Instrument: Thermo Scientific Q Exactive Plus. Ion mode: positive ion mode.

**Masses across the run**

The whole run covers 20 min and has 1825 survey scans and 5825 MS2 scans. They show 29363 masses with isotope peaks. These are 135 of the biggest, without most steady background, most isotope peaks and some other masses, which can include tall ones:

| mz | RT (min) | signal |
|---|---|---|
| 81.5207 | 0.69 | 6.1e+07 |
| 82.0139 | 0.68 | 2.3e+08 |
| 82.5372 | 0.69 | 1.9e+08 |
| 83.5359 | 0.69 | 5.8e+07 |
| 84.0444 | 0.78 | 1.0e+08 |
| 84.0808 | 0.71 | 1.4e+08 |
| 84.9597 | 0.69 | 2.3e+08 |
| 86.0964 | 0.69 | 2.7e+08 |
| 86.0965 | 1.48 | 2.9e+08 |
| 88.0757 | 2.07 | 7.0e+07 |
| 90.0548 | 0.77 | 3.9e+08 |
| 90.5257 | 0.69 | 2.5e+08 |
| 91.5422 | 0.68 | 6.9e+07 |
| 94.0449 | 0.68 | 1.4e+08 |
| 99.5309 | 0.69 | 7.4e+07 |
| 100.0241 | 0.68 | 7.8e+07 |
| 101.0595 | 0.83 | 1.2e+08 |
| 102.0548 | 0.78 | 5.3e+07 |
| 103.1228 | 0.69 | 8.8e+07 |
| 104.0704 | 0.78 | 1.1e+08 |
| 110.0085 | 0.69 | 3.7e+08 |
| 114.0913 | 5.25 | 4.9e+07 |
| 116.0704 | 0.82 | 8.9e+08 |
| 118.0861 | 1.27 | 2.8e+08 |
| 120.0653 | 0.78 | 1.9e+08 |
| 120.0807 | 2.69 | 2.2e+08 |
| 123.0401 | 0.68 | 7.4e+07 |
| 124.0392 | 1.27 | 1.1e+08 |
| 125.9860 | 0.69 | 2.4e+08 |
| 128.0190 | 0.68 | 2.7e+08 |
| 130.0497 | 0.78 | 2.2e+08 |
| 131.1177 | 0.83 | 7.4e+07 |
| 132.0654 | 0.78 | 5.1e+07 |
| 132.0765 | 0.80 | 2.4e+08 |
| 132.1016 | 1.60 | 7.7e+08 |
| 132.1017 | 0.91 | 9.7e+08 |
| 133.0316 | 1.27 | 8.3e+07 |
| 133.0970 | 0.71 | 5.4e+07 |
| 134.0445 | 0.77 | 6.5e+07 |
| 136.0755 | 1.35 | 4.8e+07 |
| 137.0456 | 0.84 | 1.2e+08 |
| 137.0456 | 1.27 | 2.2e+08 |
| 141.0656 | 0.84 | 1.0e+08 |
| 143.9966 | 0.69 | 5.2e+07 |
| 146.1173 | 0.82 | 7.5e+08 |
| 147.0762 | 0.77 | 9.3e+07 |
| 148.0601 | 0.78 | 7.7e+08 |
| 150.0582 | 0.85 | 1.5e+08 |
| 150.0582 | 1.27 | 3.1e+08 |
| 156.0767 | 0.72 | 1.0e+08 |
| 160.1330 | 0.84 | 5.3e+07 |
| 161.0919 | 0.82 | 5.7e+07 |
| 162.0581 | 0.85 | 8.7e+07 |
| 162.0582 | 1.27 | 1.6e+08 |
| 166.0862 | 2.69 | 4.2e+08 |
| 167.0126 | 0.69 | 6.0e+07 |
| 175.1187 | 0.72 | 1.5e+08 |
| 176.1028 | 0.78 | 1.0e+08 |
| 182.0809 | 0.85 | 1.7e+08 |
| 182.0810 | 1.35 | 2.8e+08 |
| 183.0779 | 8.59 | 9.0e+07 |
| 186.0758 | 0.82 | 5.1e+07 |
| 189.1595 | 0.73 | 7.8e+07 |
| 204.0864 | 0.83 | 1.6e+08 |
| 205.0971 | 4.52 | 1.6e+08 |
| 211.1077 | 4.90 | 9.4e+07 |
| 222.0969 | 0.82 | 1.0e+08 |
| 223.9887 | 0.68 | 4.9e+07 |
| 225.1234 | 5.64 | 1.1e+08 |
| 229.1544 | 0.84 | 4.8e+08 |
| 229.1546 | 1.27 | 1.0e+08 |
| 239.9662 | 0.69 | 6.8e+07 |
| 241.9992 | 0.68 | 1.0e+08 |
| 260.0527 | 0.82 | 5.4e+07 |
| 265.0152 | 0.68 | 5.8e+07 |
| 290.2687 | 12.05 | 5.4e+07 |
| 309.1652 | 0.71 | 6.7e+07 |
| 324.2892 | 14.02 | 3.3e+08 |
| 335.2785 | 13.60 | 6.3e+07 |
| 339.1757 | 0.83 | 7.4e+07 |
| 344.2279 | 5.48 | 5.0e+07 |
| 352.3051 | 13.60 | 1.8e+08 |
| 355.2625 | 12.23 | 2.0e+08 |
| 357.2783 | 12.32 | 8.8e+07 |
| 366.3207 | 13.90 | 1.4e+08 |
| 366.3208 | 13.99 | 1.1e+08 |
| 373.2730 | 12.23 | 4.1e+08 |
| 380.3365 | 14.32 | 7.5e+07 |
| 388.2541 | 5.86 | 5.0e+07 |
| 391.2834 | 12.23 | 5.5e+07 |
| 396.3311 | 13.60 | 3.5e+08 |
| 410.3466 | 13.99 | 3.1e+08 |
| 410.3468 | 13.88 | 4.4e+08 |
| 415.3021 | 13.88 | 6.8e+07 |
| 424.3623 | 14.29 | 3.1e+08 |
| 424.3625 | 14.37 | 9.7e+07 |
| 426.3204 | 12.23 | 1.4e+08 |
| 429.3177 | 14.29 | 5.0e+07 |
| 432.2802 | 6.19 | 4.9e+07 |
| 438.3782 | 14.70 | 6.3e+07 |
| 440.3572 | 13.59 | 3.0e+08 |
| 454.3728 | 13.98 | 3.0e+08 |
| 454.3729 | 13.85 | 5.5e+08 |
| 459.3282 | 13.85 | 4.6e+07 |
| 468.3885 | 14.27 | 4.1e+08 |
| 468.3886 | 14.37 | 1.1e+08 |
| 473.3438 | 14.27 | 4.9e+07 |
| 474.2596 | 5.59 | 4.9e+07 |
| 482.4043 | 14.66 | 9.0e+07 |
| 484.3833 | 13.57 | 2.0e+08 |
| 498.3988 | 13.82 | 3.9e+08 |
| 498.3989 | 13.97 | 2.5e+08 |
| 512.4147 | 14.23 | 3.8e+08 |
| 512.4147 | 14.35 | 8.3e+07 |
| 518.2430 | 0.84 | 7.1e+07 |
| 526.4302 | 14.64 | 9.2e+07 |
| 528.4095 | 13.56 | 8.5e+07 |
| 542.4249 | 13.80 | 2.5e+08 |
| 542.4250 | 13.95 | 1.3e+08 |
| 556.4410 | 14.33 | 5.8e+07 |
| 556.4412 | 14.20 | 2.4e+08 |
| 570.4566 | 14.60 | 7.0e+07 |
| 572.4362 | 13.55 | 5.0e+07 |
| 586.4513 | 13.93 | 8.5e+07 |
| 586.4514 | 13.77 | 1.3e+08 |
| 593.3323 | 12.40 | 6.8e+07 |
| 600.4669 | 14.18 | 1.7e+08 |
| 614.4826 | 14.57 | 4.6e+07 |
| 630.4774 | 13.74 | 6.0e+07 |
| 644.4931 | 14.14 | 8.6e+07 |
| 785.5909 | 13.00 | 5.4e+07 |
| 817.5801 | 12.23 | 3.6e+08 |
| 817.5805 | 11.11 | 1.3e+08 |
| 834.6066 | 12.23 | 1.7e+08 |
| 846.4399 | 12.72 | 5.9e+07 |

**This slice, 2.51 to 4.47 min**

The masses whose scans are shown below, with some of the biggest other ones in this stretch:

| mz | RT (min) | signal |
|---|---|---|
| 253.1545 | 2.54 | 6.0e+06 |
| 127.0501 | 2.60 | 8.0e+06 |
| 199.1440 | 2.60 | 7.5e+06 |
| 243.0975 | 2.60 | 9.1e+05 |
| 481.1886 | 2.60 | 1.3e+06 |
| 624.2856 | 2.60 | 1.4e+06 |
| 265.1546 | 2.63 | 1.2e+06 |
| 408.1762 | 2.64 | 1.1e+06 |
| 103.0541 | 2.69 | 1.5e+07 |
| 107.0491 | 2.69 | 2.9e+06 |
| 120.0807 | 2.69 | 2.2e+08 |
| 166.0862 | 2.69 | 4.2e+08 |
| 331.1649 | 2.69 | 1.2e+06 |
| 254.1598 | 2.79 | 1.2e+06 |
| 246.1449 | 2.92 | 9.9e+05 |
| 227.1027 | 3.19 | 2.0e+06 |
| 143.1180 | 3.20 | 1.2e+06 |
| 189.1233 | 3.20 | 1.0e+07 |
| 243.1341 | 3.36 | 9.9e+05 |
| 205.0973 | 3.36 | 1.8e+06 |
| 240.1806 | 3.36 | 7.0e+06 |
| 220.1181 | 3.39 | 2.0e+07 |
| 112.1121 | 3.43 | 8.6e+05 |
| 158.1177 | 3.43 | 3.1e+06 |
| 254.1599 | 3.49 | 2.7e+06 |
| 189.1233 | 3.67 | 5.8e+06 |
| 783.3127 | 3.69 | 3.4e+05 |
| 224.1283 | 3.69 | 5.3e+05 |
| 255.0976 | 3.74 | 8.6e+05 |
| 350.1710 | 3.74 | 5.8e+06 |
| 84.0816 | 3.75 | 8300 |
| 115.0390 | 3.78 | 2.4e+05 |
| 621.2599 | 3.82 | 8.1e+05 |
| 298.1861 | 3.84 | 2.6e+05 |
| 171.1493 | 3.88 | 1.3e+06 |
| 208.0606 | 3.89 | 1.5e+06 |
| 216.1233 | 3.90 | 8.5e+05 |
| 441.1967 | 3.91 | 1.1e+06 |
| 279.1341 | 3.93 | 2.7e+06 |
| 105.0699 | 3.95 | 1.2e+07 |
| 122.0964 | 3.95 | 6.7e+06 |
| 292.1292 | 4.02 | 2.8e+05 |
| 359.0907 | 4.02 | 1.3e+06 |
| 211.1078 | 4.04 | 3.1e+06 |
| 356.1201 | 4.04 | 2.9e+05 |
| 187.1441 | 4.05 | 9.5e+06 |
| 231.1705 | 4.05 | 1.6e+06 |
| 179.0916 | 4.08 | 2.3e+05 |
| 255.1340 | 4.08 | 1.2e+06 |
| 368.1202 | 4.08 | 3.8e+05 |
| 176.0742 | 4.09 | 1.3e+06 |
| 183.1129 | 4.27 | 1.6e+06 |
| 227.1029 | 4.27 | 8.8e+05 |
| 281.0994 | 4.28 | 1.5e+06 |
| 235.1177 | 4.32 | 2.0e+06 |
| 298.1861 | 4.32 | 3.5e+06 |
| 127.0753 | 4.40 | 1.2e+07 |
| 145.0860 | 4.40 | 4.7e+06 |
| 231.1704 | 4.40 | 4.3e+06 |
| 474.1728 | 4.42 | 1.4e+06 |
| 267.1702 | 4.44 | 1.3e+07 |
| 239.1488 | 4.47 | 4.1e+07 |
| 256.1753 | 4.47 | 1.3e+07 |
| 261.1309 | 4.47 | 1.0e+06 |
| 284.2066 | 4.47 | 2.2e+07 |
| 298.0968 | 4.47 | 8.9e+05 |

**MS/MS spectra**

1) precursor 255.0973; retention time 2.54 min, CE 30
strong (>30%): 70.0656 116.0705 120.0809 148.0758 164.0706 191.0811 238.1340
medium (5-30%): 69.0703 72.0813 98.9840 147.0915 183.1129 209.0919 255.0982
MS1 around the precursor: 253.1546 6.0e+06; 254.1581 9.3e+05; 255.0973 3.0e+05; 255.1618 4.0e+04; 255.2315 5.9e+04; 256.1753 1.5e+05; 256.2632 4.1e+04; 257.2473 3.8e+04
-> Composition C11H15N2O5+; not identified further. Confidence 0.99.
Fragment ions: 255.0982 C11H15N2O5+ (precursor); 209.0919 C10H13N2O3+ loss of CH2O2; 191.0811 C10H11N2O2+ loss of CH2O2 + H2O; 183.1129 C9H15N2O2+ loss of C2O3; 164.0706 C9H10NO2+ loss of C2H5NO3; 148.0758 C9H10NO+; 147.0915 C9H11N2+; 120.0809 C8H10N+; 116.0705 C5H10NO2+; 72.0813 C4H10N+; 70.0656 C4H8N+; 69.0703 C5H9+

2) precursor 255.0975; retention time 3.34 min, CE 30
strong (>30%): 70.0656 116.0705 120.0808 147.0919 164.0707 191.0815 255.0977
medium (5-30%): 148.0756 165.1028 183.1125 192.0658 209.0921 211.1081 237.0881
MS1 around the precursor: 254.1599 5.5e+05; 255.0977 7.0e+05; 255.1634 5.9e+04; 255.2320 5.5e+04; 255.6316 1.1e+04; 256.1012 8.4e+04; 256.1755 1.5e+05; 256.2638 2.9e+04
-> Composition C11H15N2O5+; not identified further. Confidence 0.99. Class: Carboxylic acids and derivatives.
Fragment ions: 255.0977 C11H15N2O5+ (precursor); 211.1081 C10H15N2O3+ loss of CO2; 209.0921 C10H13N2O3+ loss of CH2O2; 192.0658 C10H10NO3+ loss of CH5NO2; 191.0815 C10H11N2O2+ loss of CH2O2 + H2O; 183.1125 C9H15N2O2+ loss of C2O3; 165.1028 C9H13N2O+ loss of C2H2O4; 164.0707 C9H10NO2+ loss of C2H5NO3; 148.0756 C9H10NO+; 147.0919 C9H11N2+; 120.0808 C8H10N+; 116.0705 C5H10NO2+; 70.0656 C4H8N+

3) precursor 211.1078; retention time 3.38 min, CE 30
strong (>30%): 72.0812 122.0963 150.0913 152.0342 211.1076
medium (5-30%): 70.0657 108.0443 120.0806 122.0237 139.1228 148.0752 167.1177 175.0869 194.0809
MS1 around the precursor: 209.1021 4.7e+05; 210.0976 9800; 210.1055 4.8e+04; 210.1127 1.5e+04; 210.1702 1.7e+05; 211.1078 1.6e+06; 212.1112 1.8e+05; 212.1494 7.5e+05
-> Ion C10H15N2O3+, likely [M+H]+ of C10H14N2O3; structure open. Confidence 0.91.
Ranked candidates for C10H14N2O3 [M+H]+: NCCCCn1c(C=O)ccc1C(=O)O (in silico) 12%; something else 88%
Fragment ions: 211.1076 C10H15N2O3+ (precursor); 194.0809 C10H12NO3+ loss of NH3; 175.0869 C10H11N2O+ loss of 2 H2O; 167.1177 C9H15N2O+ loss of CO2; 152.0342 C7H6NO3+ loss of C3H9N; 150.0913 C9H12NO+ loss of CH3NO2; 148.0752 C9H10NO+ loss of CH5NO2; 139.1228 C8H15N2+ loss of C2O3; 122.0963 C8H12N+ loss of C2H3NO3; 122.0237 C6H4NO2+ loss of C4H11NO; 120.0806 C8H10N+ loss of C2H5NO3; 108.0443 C6H6NO+; 72.0812 C4H10N+; 70.0657 C4H8N+

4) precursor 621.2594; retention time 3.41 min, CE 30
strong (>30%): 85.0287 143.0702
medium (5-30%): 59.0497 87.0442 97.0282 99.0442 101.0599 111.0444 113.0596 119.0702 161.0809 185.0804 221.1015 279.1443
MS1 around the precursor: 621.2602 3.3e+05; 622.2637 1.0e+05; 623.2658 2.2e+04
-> Ion C24H45O18+, likely [M+H]+ of C24H44O18; structure open. Confidence 0.76.
Fragment ions: 279.1443 C12H23O7+; 221.1015 C9H17O6+; 185.0804 C9H13O4+; 161.0809 C7H13O4+; 143.0702 C7H11O3+; 119.0702 C5H11O3+; 113.0596 C6H9O2+; 111.0444 C6H7O2+; 101.0599 C5H9O2+; 99.0442 C5H7O2+; 97.0282 C5H5O2+; 87.0442 C4H7O2+; 85.0287 C4H5O2+; 59.0497 C3H7O+

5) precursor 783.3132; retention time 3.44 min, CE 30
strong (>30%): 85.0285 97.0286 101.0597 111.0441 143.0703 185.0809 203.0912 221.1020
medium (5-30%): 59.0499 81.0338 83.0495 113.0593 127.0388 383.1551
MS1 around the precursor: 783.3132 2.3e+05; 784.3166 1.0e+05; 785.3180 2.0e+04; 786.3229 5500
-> By mass alone: 143.0703 C7H11O3+, 127.0388 C6H7O3+, 111.0441 C6H7O2+, 101.0597 C5H9O2+, 97.0286 C5H5O2+, 85.0285 C4H5O2+, 83.0495 C5H7O+, 81.0338 C5H5O+, 59.0499 C3H7O+.

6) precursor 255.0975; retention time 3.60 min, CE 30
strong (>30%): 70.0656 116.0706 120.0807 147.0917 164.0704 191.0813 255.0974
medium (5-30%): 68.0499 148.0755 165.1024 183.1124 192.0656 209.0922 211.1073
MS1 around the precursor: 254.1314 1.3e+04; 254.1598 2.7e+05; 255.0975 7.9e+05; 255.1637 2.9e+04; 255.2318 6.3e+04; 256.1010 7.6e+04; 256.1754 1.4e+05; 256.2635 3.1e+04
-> Composition C11H15N2O5+; not identified further. Confidence 0.99.
Fragment ions: 255.0974 C11H15N2O5+ (precursor); 211.1073 C10H15N2O3+ loss of CO2; 209.0922 C10H13N2O3+ loss of CH2O2; 192.0656 C10H10NO3+ loss of CH5NO2; 191.0813 C10H11N2O2+ loss of CH2O2 + H2O; 183.1124 C9H15N2O2+ loss of C2O3; 165.1024 C9H13N2O+ loss of C2H2O4; 164.0704 C9H10NO2+ loss of C2H5NO3; 148.0755 C9H10NO+; 147.0917 C9H11N2+; 120.0807 C8H10N+; 116.0706 C5H10NO2+; 70.0656 C4H8N+; 68.0499 C4H6N+

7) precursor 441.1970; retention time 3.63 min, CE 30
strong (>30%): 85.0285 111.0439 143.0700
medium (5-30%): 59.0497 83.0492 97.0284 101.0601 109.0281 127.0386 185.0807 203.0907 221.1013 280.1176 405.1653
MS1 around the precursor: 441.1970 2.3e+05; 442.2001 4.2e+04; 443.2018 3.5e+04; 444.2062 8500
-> Composition C18H33O12+; not identified further. Confidence 0.98.
Fragment ions: 221.1013 C9H17O6+; 203.0907 C9H15O5+; 185.0807 C9H13O4+; 143.0700 C7H11O3+; 127.0386 C6H7O3+; 111.0439 C6H7O2+; 109.0281 C6H5O2+; 101.0601 C5H9O2+; 97.0284 C5H5O2+; 85.0285 C4H5O2+; 83.0492 C5H7O+; 59.0497 C3H7O+

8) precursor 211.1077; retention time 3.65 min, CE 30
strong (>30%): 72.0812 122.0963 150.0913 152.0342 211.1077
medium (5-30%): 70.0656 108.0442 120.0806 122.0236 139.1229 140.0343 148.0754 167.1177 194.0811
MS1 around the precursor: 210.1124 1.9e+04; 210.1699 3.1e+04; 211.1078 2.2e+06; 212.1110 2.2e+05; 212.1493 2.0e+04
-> Ion C10H15N2O3+, likely [M+H]+ of C10H14N2O3; structure open. Confidence 0.91.
Ranked candidates for C10H14N2O3 [M+H]+: NCCCCn1c(C=O)ccc1C(=O)O (in silico) 12%; something else 88%
Fragment ions: 211.1077 C10H15N2O3+ (precursor); 194.0811 C10H12NO3+ loss of NH3; 167.1177 C9H15N2O+ loss of CO2; 152.0342 C7H6NO3+ loss of C3H9N; 150.0913 C9H12NO+ loss of CH3NO2; 148.0754 C9H10NO+ loss of CH5NO2; 140.0343 C6H6NO3+ loss of C4H9N; 139.1229 C8H15N2+ loss of C2O3; 122.0963 C8H12N+ loss of C2H3NO3; 122.0236 C6H4NO2+ loss of C4H11NO; 120.0806 C8H10N+ loss of C2H5NO3; 108.0442 C6H6NO+; 72.0812 C4H10N+; 70.0656 C4H8N+

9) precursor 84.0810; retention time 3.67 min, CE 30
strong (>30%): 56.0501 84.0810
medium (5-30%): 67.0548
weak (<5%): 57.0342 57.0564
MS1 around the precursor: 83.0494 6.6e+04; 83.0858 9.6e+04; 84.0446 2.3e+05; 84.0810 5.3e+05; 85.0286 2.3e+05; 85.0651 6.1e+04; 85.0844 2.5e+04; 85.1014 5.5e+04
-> Ion C5H10N+, likely [M+H]+ of C5H9N; structure open. Confidence 0.70.
Ranked candidates for C5H9N [M+H]+: Pentanenitrile, CCCCC#N 24%; 2-methyl-3-methylideneazetidine, C=C1CNC1C 4%; something else 72%
Fragment ions: 84.0810 C5H10N+ (precursor); 67.0548 C5H7+ loss of NH3; 56.0501 C3H6N+ loss of C2H4

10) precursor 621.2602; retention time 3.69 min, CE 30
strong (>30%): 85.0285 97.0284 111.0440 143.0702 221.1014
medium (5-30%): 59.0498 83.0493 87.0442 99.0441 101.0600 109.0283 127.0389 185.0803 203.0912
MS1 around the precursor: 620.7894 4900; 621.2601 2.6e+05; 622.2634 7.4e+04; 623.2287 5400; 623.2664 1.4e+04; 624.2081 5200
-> Composition C24H45O18+; not identified further. Confidence 0.90. Class: Organooxygen compounds.
Fragment ions: 221.1014 C9H17O6+; 203.0912 C9H15O5+; 185.0803 C9H13O4+; 143.0702 C7H11O3+; 127.0389 C6H7O3+; 111.0440 C6H7O2+; 109.0283 C6H5O2+; 101.0600 C5H9O2+; 99.0441 C5H7O2+; 97.0284 C5H5O2+; 87.0442 C4H7O2+; 85.0285 C4H5O2+; 83.0493 C5H7O+; 59.0498 C3H7O+

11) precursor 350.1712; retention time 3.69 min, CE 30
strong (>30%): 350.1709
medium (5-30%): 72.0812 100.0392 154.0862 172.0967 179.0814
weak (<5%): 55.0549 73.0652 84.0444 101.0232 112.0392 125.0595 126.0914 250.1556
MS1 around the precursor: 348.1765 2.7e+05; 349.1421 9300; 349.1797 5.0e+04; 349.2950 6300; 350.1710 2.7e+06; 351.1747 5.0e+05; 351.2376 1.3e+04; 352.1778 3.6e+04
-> Ion C17H24N3O5+, likely [M+H]+ of C17H23N3O5; structure open. Confidence 0.80.
Fragment ions: 350.1709 C17H24N3O5+ (precursor); 250.1556 C13H20N3O2+; 179.0814 C9H11N2O2+; 172.0967 C8H14NO3+; 154.0862 C8H12NO2+; 126.0914 C7H12NO+; 125.0595 C7H9O2+; 112.0392 C5H6NO2+; 101.0232 C4H5O3+; 100.0392 C4H6NO2+; 84.0444 C4H6NO+; 73.0652 C4H9O+; 72.0812 C4H10N+; 55.0549 C4H7+

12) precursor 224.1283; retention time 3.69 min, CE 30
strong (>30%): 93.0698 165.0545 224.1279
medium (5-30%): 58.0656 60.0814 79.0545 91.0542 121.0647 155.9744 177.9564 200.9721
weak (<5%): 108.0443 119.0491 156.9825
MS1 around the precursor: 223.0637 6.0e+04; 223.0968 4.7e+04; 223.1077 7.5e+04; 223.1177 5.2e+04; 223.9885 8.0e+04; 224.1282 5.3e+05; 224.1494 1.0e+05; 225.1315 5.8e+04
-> Composition C12H18NO3+; not identified further. Confidence 1.00.
Fragment ions: 224.1279 C12H18NO3+ (precursor); 165.0545 C9H9O3+ loss of C3H9N; 121.0647 C8H9O+; 119.0491 C8H7O+; 108.0443 C6H6NO+; 93.0698 C7H9+; 91.0542 C7H7+; 79.0545 C6H7+; 60.0814 C3H10N+; 58.0656 C3H8N+

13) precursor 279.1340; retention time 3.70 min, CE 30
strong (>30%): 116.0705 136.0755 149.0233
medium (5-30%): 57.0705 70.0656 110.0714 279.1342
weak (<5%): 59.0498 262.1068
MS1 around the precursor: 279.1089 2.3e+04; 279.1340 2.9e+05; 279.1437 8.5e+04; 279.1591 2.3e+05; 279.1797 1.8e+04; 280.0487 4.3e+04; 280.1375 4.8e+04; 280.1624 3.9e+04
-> Ion C14H19N2O4+, likely [M+H]+ of C14H18N2O4; structure open. Confidence 0.87.
Ranked candidates for C14H18N2O4 [M+H]+: tyrosyl-proline, NC(Cc1ccc(O)cc1)C(=O)N1CCCC1C(=O)O 26%; something else 74%
Fragment ions: 279.1342 C14H19N2O4+ (precursor); 262.1068 C14H16NO4+ loss of NH3; 149.0233 C8H5O3+; 136.0755 C8H10NO+; 116.0705 C5H10NO2+; 70.0656 C4H8N+; 59.0498 C3H7O+; 57.0705 C4H9+

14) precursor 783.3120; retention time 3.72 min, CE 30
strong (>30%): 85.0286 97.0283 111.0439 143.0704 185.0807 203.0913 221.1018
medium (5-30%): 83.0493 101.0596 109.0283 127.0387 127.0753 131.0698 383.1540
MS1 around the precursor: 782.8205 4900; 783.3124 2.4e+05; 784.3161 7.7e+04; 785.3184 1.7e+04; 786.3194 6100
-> By mass alone: 143.0704 C7H11O3+, 127.0753 C7H11O2+, 111.0439 C6H7O2+, 109.0283 C6H5O2+, 101.0596 C5H9O2+, 97.0283 C5H5O2+, 85.0286 C4H5O2+, 83.0493 C5H7O+.

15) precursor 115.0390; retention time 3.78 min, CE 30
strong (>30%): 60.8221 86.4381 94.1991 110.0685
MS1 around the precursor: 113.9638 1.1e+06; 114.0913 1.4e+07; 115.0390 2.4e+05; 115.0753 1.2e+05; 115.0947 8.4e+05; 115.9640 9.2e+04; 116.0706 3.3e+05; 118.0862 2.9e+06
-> Best ion formula, uncertain: C5H7O3+. Another ion of the same compound would help confirm this. Much of the strong signal is not assigned to this ion. The spectrum may be mixed.

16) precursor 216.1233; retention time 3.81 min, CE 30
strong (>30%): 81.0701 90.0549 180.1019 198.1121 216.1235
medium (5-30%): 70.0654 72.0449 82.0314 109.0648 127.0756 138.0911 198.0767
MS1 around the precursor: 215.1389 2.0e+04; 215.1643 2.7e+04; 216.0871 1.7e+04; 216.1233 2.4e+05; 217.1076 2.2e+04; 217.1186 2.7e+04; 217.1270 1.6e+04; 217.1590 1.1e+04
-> Ion C10H18NO4+, likely [M+H]+ of C10H17NO4; structure open. Confidence 0.97.
Fragment ions: 216.1235 C10H18NO4+ (precursor); 198.1121 C10H16NO3+ loss of H2O; 180.1019 C10H14NO2+ loss of 2 H2O; 138.0911 C8H12NO+ loss of C2H6O3; 127.0756 C7H11O2+ loss of C3H7NO2; 109.0648 C7H9O+; 90.0549 C3H8NO2+; 81.0701 C6H9+; 72.0449 C3H6NO+; 70.0654 C4H8N+

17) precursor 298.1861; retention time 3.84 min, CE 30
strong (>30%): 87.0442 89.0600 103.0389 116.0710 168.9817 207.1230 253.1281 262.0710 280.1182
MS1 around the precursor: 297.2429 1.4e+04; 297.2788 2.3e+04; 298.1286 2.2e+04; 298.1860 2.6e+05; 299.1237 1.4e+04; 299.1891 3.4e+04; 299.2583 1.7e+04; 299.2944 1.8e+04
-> Composition C12H28NO7+; not identified further. This scan alone may not settle the call. Confidence 0.93.
Fragment ions: 253.1281 C10H21O7+ loss of C2H7N; 207.1230 C9H19O5+ loss of C3H9NO2; 103.0389 C4H7O3+; 89.0600 C4H9O2+; 87.0442 C4H7O2+

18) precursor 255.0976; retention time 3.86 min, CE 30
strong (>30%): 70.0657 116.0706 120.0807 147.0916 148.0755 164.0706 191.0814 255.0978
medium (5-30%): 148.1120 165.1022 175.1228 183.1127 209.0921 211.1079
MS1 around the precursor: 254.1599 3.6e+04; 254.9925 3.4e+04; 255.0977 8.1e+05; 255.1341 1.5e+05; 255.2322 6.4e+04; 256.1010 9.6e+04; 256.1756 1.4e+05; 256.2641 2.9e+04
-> Composition C11H15N2O5+; not identified further. Confidence 0.99. Class: Carboxylic acids and derivatives.
Fragment ions: 255.0978 C11H15N2O5+ (precursor); 211.1079 C10H15N2O3+ loss of CO2; 209.0921 C10H13N2O3+ loss of CH2O2; 191.0814 C10H11N2O2+ loss of CH2O2 + H2O; 183.1127 C9H15N2O2+ loss of C2O3; 165.1022 C9H13N2O+ loss of C2H2O4; 164.0706 C9H10NO2+ loss of C2H5NO3; 148.1120 C10H14N+; 148.0755 C9H10NO+; 147.0916 C9H11N2+; 120.0807 C8H10N+; 116.0706 C5H10NO2+; 70.0657 C4H8N+

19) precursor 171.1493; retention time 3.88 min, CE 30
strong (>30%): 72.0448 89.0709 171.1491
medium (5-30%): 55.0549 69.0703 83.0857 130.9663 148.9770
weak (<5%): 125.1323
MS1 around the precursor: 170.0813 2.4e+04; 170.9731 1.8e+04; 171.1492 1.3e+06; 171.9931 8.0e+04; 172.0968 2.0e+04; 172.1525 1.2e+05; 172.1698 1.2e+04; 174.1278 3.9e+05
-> Ion C9H19N2O+, likely [M+H]+ of C9H18N2O; structure open. Confidence 0.89.
Ranked candidates for C9H18N2O [M+H]+: 3-Cyclohexyl-1,1-dimethylurea, CN(C)C(=O)NC1CCCCC1 28%; something else 72%
Fragment ions: 171.1491 C9H19N2O+ (precursor); 89.0709 C3H9N2O+ loss of C6H10; 83.0857 C6H11+ loss of C3H8N2O; 72.0448 C3H6NO+ loss of C6H13N; 69.0703 C5H9+; 55.0549 C4H7+

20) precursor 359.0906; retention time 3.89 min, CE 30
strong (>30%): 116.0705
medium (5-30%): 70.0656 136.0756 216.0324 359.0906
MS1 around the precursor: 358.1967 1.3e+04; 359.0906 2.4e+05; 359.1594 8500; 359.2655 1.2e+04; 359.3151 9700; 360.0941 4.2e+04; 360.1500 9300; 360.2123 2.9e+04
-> Ion C14H19N2O7S+, likely [M+H]+ of C14H18N2O7S; structure open. Confidence 1.00. Class: Carboxylic acids and derivatives.
Ranked candidates for C14H18N2O7S [M+H]+: NC(Cc1ccc(OS(=O)(=O)O)cc1)C(=O)N1CCCC1C(=O)O (in silico) 21%; something else 79%
Fragment ions: 359.0906 C14H19N2O7S+ (precursor); 216.0324 C8H10NO4S+; 136.0756 C8H10NO+; 116.0705 C5H10NO2+; 70.0656 C4H8N+

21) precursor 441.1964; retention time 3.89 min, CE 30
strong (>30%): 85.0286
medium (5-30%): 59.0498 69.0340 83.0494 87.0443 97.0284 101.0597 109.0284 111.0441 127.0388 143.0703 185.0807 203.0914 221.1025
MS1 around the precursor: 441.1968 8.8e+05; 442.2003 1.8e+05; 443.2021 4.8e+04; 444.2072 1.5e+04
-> Composition C18H33O12+; not identified further. Confidence 0.98.
Fragment ions: 221.1025 C9H17O6+; 203.0914 C9H15O5+; 185.0807 C9H13O4+; 143.0703 C7H11O3+; 127.0388 C6H7O3+; 111.0441 C6H7O2+; 109.0284 C6H5O2+; 101.0597 C5H9O2+; 97.0284 C5H5O2+; 87.0443 C4H7O2+; 85.0286 C4H5O2+; 83.0494 C5H7O+; 69.0340 C4H5O+; 59.0498 C3H7O+

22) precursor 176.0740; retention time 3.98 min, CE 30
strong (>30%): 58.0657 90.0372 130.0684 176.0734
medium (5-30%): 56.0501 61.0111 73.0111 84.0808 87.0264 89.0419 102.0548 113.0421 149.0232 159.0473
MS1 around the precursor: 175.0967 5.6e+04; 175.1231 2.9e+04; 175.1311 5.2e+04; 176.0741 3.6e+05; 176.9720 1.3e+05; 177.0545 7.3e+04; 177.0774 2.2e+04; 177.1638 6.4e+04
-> Ion C7H14NO2S+, likely [M+H]+ of C7H13NO2S; structure open. Confidence 0.76. Class: Carboxylic acids and derivatives.
Ranked candidates for C7H13NO2S [M+H]+: 2,2-dimethyl-1,3-thiazinane-4-carboxylic acid, CC1(C)NC(C(=O)O)CCS1 46%; 2-ethyl-1,3-thiazinane-4-carboxylic acid, CCC1NC(C(=O)O)CCS1 11%; something else 43%
Fragment ions: 176.0734 C7H14NO2S+ (precursor); 159.0473 C7H11O2S+ loss of NH3; 130.0684 C6H12NS+ loss of CH2O2; 113.0421 C6H9S+ loss of CH5NO2; 102.0548 C4H8NO2+ loss of C3H6S; 90.0372 C3H8NS+ loss of C4H6O2; 89.0419 C4H9S+ loss of C3H5NO2; 87.0264 C4H7S+ loss of C3H7NO2; 84.0808 C5H10N+ loss of C2H4O2S; 73.0111 C3H5S+; 61.0111 C2H5S+; 58.0657 C3H8N+; 56.0501 C3H6N+

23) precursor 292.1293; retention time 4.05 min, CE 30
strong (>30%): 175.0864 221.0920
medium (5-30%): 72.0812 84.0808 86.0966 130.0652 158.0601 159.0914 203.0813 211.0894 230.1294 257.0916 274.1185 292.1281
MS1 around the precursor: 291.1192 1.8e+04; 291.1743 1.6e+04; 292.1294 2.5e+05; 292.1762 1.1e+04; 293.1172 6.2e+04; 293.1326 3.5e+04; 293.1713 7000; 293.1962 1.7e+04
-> Best ion formula, uncertain: C14H18N3O4+. Confidence 0.69.
Ranked candidates for C14H17N3O4 [M+H]+: CC(N)C(=O)NC(CC1C(=O)Nc2ccccc21)C(=O)O (in silico) 15%; something else 85%
Fragment ions: 292.1281 C14H18N3O4+ (precursor); 274.1185 C14H16N3O3+ loss of H2O; 257.0916 C14H13N2O3+ loss of H2O + NH3; 230.1294 C13H16N3O+ loss of CH2O3; 221.0920 C11H13N2O3+ loss of C3H5NO; 203.0813 C11H11N2O2+ loss of C3H7NO2; 175.0864 C10H11N2O+; 159.0914 C10H11N2+; 158.0601 C10H8NO+; 130.0652 C9H8N+; 86.0966 C5H12N+; 84.0808 C5H10N+; 72.0812 C4H10N+

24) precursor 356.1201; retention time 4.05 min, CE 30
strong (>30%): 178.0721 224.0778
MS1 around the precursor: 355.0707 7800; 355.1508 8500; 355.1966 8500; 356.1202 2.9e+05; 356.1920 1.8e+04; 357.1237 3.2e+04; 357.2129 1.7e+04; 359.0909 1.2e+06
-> Ion C13H18N5O7+, likely [M+H]+ of C13H17N5O7; structure open. Confidence 0.96. Class: Purine nucleosides.
Ranked candidates for C13H17N5O7 [M+H]+: CC(Nc1nc(O)c2ncn(C3OC(CO)C(O)C3O)c2n1)C(=O)O 24%; O=C(O)CCNc1nc2c(ncn2C2OC(CO)C(O)C2O)c(=O)[nH]1 4%; CC(=O)C(O)Nc1nc2c(ncn2C2OC(CO)C(O)C2O)c(=O)[nH]1 (in silico) 4%; something else 68%
Fragment ions: 224.0778 C8H10N5O3+; 178.0721 C7H8N5O+

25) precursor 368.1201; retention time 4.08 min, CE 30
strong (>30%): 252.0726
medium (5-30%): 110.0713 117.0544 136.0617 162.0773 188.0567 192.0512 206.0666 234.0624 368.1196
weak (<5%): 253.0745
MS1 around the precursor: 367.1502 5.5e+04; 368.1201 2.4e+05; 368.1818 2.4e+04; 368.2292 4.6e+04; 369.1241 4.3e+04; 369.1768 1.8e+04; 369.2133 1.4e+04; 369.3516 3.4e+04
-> Ion C14H18N5O7+, likely [M+H]+ of C14H17N5O7; structure open. Confidence 0.99.
Ranked candidates for C14H17N5O7 [M+H]+: O=C(O)CC(Nc1ncnc2c1ncn2C1CC(O)C(CO)O1)C(=O)O (in silico) 21%; something else 79%
Fragment ions: 368.1196 C14H18N5O7+ (precursor); 252.0726 C9H10N5O4+; 234.0624 C9H8N5O3+; 206.0666 C8H8N5O2+; 188.0567 C8H6N5O+; 162.0773 C7H8N5+; 136.0617 C5H6N5+; 117.0544 C5H9O3+; 110.0713 C5H8N3+

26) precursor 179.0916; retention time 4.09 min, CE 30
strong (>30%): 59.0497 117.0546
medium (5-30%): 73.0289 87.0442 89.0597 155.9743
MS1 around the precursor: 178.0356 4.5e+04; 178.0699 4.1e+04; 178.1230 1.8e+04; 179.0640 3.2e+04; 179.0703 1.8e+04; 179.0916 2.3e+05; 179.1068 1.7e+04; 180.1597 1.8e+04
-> Ion C7H15O5+, likely [M+H]+ of C7H14O5; structure open. Confidence 0.98.
Ranked candidates for C7H14O5 [M+H]+: 2-(2-hydroxyethoxy)ethyl 2-methoxyacetate, COCC(=O)OCCOCCO 7%; methyl 2-[2-(2-hydroxyethoxy)ethoxy]acetate, COC(=O)COCCOCCO 6%; something else 87%
Fragment ions: 117.0546 C5H9O3+ loss of C2H6O2; 89.0597 C4H9O2+ loss of C3H6O3; 87.0442 C4H7O2+ loss of C3H8O3; 73.0289 C3H5O2+; 59.0497 C3H7O+

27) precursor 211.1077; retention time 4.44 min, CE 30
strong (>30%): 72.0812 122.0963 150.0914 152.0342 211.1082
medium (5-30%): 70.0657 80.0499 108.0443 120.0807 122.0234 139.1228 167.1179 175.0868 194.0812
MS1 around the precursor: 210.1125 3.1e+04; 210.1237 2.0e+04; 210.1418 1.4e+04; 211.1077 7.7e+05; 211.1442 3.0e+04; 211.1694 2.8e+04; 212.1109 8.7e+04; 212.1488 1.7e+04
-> Ion C10H15N2O3+, likely [M+H]+ of C10H14N2O3; structure open. Confidence 0.91.
Ranked candidates for C10H14N2O3 [M+H]+: NCCCCn1c(C=O)ccc1C(=O)O (in silico) 12%; something else 88%
Fragment ions: 211.1082 C10H15N2O3+ (precursor); 194.0812 C10H12NO3+ loss of NH3; 175.0868 C10H11N2O+ loss of 2 H2O; 167.1179 C9H15N2O+ loss of CO2; 152.0342 C7H6NO3+ loss of C3H9N; 150.0914 C9H12NO+ loss of CH3NO2; 139.1228 C8H15N2+ loss of C2O3; 122.0963 C8H12N+ loss of C2H3NO3; 122.0234 C6H4NO2+ loss of C4H11NO; 120.0807 C8H10N+ loss of C2H5NO3; 108.0443 C6H6NO+; 80.0499 C5H6N+; 72.0812 C4H10N+; 70.0657 C4H8N+

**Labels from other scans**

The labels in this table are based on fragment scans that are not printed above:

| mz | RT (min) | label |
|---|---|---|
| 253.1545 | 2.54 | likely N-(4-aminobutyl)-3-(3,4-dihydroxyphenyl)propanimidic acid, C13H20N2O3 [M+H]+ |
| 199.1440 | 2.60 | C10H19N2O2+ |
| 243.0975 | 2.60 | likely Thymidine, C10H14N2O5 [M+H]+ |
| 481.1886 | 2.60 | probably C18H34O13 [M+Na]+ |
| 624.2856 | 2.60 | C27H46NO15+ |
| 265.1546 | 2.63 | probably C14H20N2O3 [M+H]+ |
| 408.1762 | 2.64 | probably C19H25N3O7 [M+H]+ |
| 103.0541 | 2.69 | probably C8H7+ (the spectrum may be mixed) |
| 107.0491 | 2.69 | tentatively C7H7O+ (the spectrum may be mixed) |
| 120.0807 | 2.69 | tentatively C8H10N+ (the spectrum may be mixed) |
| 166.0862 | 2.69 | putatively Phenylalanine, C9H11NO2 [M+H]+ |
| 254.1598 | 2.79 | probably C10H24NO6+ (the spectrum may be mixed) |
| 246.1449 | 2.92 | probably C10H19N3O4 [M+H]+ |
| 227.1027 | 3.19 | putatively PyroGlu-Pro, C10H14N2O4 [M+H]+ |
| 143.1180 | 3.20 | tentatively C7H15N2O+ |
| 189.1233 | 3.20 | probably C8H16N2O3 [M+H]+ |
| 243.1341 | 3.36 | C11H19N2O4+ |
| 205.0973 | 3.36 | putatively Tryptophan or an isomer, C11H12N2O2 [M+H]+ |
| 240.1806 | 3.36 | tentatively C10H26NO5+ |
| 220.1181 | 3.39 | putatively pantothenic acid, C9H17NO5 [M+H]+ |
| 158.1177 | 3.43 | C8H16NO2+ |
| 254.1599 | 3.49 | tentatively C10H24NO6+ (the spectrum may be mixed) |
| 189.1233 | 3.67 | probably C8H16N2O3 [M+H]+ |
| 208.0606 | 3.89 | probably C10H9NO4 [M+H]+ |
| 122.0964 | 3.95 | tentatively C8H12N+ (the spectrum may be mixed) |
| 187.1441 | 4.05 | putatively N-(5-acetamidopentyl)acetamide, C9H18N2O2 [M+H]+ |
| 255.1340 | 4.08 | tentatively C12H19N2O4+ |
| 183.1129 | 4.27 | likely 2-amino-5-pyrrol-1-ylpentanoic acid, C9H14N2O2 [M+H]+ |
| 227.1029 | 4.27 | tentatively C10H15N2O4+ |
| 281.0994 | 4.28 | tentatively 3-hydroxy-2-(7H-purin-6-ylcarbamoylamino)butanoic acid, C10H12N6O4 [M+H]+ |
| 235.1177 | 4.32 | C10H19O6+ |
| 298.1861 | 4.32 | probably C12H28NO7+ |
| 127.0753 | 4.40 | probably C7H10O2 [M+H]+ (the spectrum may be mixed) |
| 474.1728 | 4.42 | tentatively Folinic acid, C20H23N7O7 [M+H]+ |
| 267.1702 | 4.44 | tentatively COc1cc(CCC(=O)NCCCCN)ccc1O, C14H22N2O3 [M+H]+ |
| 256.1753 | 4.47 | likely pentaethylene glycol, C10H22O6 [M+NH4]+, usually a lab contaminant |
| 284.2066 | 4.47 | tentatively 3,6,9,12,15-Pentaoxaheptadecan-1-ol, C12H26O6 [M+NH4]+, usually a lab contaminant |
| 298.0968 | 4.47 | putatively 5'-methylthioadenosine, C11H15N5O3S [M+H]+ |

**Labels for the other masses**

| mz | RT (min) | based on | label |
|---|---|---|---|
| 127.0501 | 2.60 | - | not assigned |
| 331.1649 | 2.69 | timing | probably [2M+H]+ of the molecule that gives 166.0862 (putatively Phenylalanine) |
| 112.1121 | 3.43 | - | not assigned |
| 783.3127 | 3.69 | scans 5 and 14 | not assigned |
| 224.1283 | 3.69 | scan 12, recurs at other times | C12H18NO3+ (perhaps background, or a peak's tail) |
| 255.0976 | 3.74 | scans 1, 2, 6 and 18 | C11H15N2O5+ |
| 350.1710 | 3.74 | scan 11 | probably C17H23N3O5 [M+H]+ |
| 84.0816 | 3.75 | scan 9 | probably C5H9N [M+H]+ |
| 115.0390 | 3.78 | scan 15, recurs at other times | tentatively C5H7O3+ (the spectrum may be mixed) (perhaps background, or a peak's tail) |
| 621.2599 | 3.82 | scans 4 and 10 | probably C24H44O18 [M+H]+ |
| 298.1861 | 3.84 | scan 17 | probably C12H28NO7+ |
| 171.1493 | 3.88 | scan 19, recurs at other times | probably C9H18N2O [M+H]+ (perhaps background, or a peak's tail) |
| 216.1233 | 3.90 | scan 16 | probably C10H17NO4 [M+H]+ |
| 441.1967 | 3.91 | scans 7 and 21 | C18H33O12+ |
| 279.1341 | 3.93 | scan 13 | probably C14H18N2O4 [M+H]+ |
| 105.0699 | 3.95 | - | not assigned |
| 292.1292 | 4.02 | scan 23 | tentatively C14H18N3O4+ |
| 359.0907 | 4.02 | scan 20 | probably C14H18N2O7S [M+H]+ |
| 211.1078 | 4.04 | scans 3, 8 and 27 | probably C10H14N2O3 [M+H]+ |
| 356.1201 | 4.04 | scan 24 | probably C13H17N5O7 [M+H]+ |
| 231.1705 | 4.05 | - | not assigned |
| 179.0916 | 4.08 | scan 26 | probably C7H14O5 [M+H]+ |
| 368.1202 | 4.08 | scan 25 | probably C14H17N5O7 [M+H]+ |
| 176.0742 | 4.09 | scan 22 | probably C7H13NO2S [M+H]+ |
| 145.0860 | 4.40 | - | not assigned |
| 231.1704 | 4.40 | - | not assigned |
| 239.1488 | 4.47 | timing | probably [M+H]+ of the molecule that gives 256.1753 (likely pentaethylene glycol), usually a lab contaminant |
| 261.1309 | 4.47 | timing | probably [M+Na]+ of the molecule that gives 256.1753 (likely pentaethylene glycol), usually a lab contaminant |

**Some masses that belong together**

- At 2.69 min, 2 masses probably come from one molecule, putatively Phenylalanine (C9H11NO2): 166.0862 [M+H]+ and 331.1649 [2M+H]+.
- At 4.47 min, 3 masses probably come from one molecule, likely pentaethylene glycol (C10H22O6), usually a lab contaminant: 256.1753 [M+NH4]+, 239.1488 [M+H]+ and 261.1309 [M+Na]+.